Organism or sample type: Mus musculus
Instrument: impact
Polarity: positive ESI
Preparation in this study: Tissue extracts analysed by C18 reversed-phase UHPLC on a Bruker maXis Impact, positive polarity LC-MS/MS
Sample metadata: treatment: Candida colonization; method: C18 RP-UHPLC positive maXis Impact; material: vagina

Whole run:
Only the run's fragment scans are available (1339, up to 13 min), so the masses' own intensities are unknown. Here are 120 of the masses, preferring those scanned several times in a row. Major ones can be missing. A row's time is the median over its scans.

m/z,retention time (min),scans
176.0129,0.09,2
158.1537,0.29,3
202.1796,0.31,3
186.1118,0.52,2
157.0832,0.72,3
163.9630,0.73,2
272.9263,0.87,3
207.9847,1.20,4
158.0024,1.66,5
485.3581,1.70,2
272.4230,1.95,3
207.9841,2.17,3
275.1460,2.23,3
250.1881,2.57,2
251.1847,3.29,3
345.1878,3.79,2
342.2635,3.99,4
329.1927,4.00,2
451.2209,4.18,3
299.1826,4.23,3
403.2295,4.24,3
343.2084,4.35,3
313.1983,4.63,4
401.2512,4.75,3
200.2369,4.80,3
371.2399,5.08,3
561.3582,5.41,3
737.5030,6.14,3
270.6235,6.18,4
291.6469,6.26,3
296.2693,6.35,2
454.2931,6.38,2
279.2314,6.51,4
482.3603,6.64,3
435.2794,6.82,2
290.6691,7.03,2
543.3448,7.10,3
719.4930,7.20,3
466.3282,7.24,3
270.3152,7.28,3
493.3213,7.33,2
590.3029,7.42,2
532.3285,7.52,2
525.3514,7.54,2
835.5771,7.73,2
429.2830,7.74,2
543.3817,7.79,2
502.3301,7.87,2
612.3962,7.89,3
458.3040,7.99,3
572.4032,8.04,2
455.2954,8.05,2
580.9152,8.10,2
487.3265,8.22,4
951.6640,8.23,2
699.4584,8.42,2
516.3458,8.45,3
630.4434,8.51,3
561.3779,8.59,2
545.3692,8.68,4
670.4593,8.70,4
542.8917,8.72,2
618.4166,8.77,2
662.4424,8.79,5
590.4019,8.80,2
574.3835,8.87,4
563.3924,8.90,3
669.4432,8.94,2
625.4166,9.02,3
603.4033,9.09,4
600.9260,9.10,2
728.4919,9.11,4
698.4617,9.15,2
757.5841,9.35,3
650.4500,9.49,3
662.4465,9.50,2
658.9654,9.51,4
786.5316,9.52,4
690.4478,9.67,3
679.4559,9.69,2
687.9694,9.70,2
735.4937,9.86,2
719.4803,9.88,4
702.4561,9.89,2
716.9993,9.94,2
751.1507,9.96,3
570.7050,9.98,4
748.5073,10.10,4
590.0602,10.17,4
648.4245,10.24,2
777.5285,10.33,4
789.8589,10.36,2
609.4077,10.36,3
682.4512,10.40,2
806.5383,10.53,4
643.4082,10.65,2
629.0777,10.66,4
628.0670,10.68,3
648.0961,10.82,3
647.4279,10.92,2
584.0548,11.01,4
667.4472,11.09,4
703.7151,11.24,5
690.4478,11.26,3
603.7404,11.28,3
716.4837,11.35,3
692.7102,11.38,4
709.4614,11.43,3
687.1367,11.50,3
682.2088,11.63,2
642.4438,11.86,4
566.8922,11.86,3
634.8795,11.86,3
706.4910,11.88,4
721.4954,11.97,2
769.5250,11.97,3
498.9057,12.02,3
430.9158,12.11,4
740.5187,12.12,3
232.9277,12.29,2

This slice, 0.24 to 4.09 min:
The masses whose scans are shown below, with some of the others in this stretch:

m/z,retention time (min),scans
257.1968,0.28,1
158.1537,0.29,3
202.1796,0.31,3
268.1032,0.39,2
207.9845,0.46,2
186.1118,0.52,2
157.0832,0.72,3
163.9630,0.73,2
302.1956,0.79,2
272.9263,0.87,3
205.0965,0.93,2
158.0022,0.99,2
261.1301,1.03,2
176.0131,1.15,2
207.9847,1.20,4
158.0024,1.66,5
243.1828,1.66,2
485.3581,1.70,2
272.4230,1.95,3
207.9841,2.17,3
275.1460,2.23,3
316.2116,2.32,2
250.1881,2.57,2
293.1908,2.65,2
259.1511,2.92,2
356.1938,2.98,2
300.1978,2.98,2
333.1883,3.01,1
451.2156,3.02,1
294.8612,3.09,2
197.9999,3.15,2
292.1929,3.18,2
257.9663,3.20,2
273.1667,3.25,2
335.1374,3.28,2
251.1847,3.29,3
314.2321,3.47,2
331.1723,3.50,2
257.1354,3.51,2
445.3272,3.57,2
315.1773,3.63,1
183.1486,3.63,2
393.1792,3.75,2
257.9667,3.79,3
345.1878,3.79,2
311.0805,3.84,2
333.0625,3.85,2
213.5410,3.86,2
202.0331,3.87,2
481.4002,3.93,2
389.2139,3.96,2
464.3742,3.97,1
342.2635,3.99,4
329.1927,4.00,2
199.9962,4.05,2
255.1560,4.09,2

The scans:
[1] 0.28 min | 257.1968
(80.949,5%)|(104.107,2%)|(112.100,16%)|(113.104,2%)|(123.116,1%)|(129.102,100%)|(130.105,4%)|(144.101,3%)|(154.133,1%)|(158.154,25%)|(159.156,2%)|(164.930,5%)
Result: The ion at 129.102 would be the monomer if this is a proton-bound dimer. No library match. Ranked ion formulas (unconfirmed): C12H25N4O2+, score 0.43. Low-mass fragments fit 158.154 C9H20NO+.

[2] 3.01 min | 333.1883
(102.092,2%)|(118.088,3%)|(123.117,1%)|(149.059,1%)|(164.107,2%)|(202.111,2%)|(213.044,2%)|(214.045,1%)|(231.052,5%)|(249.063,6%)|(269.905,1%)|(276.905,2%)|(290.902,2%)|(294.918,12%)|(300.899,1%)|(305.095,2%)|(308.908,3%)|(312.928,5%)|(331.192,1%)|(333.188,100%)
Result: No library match. No formula scored well. Low-mass fragments fit 164.107 C10H14NO+, 123.117 C9H15+, 102.092 C5H12NO+.

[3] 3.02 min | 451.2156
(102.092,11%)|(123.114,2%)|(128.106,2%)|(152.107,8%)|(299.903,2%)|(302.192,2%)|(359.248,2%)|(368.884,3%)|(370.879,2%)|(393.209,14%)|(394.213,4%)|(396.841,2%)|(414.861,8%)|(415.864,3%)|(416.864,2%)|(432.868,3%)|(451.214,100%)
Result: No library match. No formula scored well. Low-mass fragments fit 152.107 C9H14NO+, 102.092 C5H12NO+.

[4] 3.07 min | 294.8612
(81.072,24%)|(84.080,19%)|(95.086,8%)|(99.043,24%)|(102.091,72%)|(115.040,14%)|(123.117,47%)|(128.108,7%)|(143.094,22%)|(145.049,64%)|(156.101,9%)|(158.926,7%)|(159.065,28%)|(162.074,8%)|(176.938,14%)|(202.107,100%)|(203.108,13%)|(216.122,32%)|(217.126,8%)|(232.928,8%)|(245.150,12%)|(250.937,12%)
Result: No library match. No formula scored well. Low-mass fragments fit 84.080 C5H10N+. Often a marker: 84.080 (lysine or pipecolate immonium); isomers are possible.

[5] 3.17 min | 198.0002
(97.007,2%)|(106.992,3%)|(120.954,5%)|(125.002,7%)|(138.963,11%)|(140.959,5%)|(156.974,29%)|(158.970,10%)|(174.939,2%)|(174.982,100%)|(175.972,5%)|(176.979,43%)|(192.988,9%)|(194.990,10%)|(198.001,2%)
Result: Reads as inorganic or metal-containing ion.

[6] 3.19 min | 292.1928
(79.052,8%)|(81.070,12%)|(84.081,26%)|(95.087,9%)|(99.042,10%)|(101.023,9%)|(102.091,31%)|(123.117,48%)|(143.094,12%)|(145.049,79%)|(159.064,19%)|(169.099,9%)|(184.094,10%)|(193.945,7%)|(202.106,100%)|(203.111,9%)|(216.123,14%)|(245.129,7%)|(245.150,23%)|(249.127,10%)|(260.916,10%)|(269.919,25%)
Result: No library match. No formula scored well. Low-mass fragments fit 123.117 C9H15+, 101.023 C4H5O3+, 84.081 C5H10N+, 81.070 C6H9+. Often a marker: 84.081 (lysine or pipecolate immonium); isomers are possible.

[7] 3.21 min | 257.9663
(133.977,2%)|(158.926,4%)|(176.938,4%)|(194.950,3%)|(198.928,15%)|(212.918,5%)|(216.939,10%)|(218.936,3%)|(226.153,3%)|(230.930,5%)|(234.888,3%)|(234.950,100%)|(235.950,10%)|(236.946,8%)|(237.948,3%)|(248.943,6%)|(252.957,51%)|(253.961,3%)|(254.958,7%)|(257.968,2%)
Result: Reads as inorganic or metal-containing ion.

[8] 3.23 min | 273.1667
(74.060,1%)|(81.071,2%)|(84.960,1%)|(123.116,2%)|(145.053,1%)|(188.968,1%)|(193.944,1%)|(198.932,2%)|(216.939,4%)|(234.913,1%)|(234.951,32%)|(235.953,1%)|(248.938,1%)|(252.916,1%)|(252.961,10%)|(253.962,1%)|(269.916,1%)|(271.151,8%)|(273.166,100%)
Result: Reads as inorganic or metal-containing ion.

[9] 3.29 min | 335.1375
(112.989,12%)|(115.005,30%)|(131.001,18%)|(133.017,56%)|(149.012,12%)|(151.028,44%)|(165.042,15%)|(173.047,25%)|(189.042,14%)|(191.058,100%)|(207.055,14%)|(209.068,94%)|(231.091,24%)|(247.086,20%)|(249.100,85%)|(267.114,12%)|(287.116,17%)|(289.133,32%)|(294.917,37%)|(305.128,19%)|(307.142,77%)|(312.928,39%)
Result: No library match. No formula scored well. Losses from the precursor: CO to 307.142, CH2O to 305.128.

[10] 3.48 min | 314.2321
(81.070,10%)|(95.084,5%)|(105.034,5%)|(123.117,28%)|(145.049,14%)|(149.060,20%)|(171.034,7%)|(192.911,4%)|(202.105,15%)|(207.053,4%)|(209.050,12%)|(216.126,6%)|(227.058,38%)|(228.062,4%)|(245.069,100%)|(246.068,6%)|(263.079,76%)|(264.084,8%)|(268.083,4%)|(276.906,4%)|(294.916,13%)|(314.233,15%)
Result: Ion formula probably C17H32NO4+. This scan alone may not settle the call. Some main peaks are unassigned, so the spectrum may be mixed.

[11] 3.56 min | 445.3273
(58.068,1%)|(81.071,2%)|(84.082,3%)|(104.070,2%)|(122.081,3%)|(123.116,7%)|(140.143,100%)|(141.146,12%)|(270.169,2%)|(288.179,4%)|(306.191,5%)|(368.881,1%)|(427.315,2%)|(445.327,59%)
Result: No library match. Ranked ion formulas (unconfirmed): C23H45N2O6+, score 0.65. Top candidate: [M+H]+ of C23H44N2O6. If C23H45N2O6+: fragment formulas: 306.191 C14H28NO6+, 288.179 C14H26NO5+, 140.143 C9H18N+, 123.116 C9H15+.

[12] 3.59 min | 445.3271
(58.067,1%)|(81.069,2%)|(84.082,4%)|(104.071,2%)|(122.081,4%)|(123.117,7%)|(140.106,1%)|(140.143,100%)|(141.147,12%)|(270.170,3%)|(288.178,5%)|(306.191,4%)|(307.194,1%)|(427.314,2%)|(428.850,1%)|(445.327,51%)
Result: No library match. Ranked ion formulas (unconfirmed): C23H45N2O6+, score 0.85. Top candidate: [M+H]+ of C23H44N2O6. If C23H45N2O6+: fragment formulas: 306.191 C14H28NO6+, 288.178 C14H26NO5+, 140.143 C9H18N+, 123.117 C9H15+.

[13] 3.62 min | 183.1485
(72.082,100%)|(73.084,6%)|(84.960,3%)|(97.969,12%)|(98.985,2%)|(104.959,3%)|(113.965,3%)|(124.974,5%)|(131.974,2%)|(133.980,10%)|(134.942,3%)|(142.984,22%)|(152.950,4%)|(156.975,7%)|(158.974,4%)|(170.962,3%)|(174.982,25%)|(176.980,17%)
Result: Ion formula probably C10H19N2O+.
Peak assignments:
m/z 72.082 C4H10N+

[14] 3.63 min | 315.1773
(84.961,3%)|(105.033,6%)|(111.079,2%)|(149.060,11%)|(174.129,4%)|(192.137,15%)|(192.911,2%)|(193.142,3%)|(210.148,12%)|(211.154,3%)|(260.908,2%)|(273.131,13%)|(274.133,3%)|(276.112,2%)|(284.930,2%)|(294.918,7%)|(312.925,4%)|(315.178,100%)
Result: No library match. No formula scored well.

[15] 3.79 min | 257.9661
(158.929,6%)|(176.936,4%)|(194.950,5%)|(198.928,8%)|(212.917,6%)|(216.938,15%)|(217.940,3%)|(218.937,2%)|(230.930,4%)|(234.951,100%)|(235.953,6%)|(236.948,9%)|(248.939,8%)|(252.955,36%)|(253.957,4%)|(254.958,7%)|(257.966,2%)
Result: Reads as inorganic or metal-containing ion.

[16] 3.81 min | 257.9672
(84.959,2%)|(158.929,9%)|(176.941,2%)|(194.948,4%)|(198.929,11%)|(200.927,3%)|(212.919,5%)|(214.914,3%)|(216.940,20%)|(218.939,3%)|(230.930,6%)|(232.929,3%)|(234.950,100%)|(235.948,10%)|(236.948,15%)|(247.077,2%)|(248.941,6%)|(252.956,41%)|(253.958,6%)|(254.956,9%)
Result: Reads as inorganic or metal-containing ion.

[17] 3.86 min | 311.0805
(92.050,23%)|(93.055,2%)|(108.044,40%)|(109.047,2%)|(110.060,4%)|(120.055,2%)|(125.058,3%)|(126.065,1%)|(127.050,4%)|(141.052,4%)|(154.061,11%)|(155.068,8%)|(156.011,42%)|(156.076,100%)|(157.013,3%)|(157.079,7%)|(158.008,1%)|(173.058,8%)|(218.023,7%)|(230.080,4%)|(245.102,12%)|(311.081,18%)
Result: [M+H]+ of C12H14N4O4S, probably Sulfadimethoxine, COc1cc(NS(=O)(=O)c2ccc(N)cc2)nc(OC)n1. Likely class: Benzene and substituted derivatives.
Peak assignments:
m/z 92.050 C6H6N+ (piece *c1ccc(N)cc1)
m/z 108.044 C6H6NO+
m/z 154.061 C6H8N3O2+ (piece *Nc1cc(OC)nc(OC)n1)
m/z 156.011 C6H6NO2S+ (piece *S(=O)(=O)c1ccc(N)cc1)
m/z 156.076 C6H10N3O2+ (piece *Nc1cc(OC)nc(OC)n1)
m/z 218.023 C6H8N3O4S+ (piece *S(=O)(=O)Nc1cc(OC)nc(OC)n1)
m/z 245.102 C12H13N4O2+
m/z 311.081 precursor
Structure candidates for C12H14N4O4S [M+H]+, most likely first:
Sulfadimethoxine, COc1cc(NS(=O)(=O)c2ccc(N)cc2)nc(OC)n1, p=79%
sulphamoprine, COc1cc(OC)nc(NS(=O)(=O)c2ccc(N)cc2)n1, p=9%
Sulfadoxine, COc1ncnc(NS(=O)(=O)c2ccc(N)cc2)c1OC, p=5%
not listed, p=7%

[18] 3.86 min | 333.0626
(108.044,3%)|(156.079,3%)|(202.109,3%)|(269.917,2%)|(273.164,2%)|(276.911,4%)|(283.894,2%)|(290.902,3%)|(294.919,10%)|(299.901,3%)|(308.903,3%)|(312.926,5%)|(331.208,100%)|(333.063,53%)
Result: Appears at about the same time as scan 17, and the two masses fit one molecule, C12H14N4O4S, as [M+H]+ there and [M+Na]+ here. The ion is then C12H14N4NaO4S+.

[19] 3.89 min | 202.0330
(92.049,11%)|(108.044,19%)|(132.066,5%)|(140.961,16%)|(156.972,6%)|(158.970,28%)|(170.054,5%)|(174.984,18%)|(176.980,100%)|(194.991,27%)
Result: Reads as inorganic or metal-containing ion.

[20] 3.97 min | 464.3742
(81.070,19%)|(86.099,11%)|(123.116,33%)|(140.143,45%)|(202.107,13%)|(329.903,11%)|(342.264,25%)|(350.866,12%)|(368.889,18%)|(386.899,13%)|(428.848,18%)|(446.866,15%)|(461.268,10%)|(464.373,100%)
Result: Ion formula probably C28H50NO4+.
Peak assignments:
m/z 81.070 C6H9+
m/z 123.116 C9H15+
m/z 140.143 C9H18N+
m/z 202.107 C9H16NO4+
m/z 342.264 C19H36NO4+
m/z 464.373 precursor

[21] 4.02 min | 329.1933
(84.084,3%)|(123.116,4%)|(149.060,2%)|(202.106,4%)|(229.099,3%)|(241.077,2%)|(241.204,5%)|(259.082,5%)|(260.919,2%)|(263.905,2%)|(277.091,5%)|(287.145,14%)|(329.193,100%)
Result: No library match. No formula scored well. Losses from the precursor: C3H6 to 287.145. Low-mass fragments fit 123.116 C9H15+.

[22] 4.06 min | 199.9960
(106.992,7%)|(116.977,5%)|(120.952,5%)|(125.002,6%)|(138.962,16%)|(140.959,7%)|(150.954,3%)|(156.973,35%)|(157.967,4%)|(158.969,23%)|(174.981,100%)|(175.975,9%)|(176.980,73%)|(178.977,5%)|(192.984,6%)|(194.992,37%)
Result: Reads as inorganic or metal-containing ion.

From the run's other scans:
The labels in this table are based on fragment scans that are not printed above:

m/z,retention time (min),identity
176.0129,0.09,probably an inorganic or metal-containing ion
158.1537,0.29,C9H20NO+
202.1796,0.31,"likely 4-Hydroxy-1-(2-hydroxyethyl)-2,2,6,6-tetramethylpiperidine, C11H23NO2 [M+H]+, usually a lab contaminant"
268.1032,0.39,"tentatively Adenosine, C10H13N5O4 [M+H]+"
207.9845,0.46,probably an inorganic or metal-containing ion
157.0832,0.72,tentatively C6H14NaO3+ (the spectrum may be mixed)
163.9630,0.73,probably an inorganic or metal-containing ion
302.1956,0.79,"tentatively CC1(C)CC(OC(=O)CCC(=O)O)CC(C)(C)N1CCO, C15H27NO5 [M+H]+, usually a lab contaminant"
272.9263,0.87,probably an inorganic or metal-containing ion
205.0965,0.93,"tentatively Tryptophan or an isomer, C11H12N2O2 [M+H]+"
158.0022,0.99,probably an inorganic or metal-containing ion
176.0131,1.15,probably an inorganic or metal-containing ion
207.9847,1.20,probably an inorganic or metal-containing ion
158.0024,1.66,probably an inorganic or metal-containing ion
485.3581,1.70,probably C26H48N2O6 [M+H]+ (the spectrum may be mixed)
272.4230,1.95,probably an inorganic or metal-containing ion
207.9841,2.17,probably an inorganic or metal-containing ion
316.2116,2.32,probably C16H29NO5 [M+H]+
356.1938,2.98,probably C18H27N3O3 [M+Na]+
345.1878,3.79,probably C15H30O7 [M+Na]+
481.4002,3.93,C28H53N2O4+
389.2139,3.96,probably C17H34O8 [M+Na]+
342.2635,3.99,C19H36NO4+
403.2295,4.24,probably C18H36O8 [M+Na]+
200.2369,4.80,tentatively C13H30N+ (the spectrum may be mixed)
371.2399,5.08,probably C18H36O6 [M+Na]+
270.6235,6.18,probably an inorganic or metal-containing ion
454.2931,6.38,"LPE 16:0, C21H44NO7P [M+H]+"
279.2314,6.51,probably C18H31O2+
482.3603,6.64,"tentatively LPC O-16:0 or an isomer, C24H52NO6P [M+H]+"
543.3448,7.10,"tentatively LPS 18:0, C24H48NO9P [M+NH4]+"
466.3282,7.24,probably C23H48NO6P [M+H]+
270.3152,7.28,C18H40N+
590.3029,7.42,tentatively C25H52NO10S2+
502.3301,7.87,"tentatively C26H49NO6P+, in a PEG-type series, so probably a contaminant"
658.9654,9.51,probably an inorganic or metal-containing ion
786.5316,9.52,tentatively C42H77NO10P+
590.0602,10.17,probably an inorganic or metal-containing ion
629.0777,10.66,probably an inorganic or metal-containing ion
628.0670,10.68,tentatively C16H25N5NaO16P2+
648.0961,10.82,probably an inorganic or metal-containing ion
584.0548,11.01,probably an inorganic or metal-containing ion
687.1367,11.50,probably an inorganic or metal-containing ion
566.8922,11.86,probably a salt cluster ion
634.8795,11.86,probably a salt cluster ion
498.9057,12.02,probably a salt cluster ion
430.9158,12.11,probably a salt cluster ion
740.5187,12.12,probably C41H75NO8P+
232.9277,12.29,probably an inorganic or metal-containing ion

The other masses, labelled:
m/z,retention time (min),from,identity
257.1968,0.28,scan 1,no label
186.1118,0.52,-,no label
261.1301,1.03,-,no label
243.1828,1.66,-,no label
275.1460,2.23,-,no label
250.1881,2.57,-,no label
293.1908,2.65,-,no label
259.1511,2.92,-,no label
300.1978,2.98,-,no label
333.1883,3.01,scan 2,no label
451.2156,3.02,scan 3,no label
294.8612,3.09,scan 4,no label
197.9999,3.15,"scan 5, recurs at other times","probably an inorganic or metal-containing ion (perhaps background, or a peak's tail)"
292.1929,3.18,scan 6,no label
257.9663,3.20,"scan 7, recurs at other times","probably an inorganic or metal-containing ion (perhaps background, or a peak's tail)"
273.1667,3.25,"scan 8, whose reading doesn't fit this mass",no label
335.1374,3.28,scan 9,no label
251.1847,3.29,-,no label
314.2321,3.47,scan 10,tentatively C17H32NO4+ (the spectrum may be mixed)
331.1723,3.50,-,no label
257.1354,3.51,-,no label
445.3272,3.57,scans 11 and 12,no label
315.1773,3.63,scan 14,no label
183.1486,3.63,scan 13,tentatively C10H19N2O+
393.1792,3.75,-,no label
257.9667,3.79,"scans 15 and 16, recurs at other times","probably an inorganic or metal-containing ion (perhaps background, or a peak's tail)"
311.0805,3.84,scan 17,"likely Sulfadimethoxine, C12H14N4O4S [M+H]+, often an added standard"
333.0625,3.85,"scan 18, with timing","probably [M+Na]+ of the molecule that gives 311.0805 (likely Sulfadimethoxine), often an added standard"
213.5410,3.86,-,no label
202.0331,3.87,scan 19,probably an inorganic or metal-containing ion
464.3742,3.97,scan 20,tentatively C28H50NO4+
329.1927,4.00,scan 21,no label
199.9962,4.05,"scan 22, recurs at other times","probably an inorganic or metal-containing ion (perhaps background, or a peak's tail)"
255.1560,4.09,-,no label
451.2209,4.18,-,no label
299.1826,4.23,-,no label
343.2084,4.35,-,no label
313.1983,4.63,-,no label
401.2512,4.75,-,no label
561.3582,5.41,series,"likely a PEG-type polymer or detergent, one of a series 44.026 Da apart in neutral mass"
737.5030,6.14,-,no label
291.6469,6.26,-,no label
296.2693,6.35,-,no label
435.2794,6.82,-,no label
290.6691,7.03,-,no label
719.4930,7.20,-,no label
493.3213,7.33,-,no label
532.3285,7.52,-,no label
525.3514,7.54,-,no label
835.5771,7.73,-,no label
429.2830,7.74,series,"likely a PEG-type polymer or detergent, one of a series 44.026 Da apart in neutral mass"
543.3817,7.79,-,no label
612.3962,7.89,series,"likely a PEG-type polymer or detergent, one of a series 44.026 Da apart in neutral mass"
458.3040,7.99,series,"likely a PEG-type polymer or detergent, one of a series 44.026 Da apart in neutral mass"
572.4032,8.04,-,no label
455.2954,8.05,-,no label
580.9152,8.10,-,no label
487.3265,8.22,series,"likely a PEG-type polymer or detergent, one of a series 44.026 Da apart in neutral mass"
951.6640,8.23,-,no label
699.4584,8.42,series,"likely a PEG-type polymer or detergent, one of a series 44.026 Da apart in neutral mass"
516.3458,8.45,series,"likely a PEG-type polymer or detergent, one of a series 44.026 Da apart in neutral mass"
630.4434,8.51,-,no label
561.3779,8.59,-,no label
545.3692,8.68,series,"likely a PEG-type polymer or detergent, one of a series 44.026 Da apart in neutral mass"
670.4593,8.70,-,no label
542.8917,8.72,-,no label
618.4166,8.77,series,"likely a PEG-type polymer or detergent, one of a series 44.026 Da apart in neutral mass"
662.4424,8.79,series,"likely a PEG-type polymer or detergent, one of a series 44.026 Da apart in neutral mass"
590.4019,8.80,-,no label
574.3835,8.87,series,"likely a PEG-type polymer or detergent, one of a series 44.026 Da apart in neutral mass"
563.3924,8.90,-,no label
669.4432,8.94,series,"likely a PEG-type polymer or detergent, one of a series 44.026 Da apart in neutral mass"
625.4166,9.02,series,"likely a PEG-type polymer or detergent, one of a series 44.026 Da apart in neutral mass"
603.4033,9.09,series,"likely a PEG-type polymer or detergent, one of a series 44.026 Da apart in neutral mass"
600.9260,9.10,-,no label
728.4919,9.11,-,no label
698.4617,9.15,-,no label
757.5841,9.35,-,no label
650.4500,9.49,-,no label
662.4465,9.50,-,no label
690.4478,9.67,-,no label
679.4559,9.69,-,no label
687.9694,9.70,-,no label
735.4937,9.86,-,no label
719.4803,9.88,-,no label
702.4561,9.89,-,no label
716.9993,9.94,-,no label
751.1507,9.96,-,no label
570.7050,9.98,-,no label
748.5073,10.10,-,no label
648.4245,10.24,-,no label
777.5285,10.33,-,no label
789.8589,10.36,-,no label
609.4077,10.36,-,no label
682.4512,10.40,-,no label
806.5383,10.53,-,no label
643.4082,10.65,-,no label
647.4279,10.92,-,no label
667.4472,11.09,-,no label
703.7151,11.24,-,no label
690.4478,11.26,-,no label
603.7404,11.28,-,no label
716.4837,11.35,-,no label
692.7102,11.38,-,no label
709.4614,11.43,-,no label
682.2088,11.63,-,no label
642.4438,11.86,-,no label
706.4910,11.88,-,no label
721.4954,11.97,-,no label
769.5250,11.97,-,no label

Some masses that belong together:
- At 3.84 min, 2 masses probably come from one molecule, likely Sulfadimethoxine (C12H14N4O4S), often an added standard: 311.0805 [M+H]+ and 333.0625 [M+Na]+.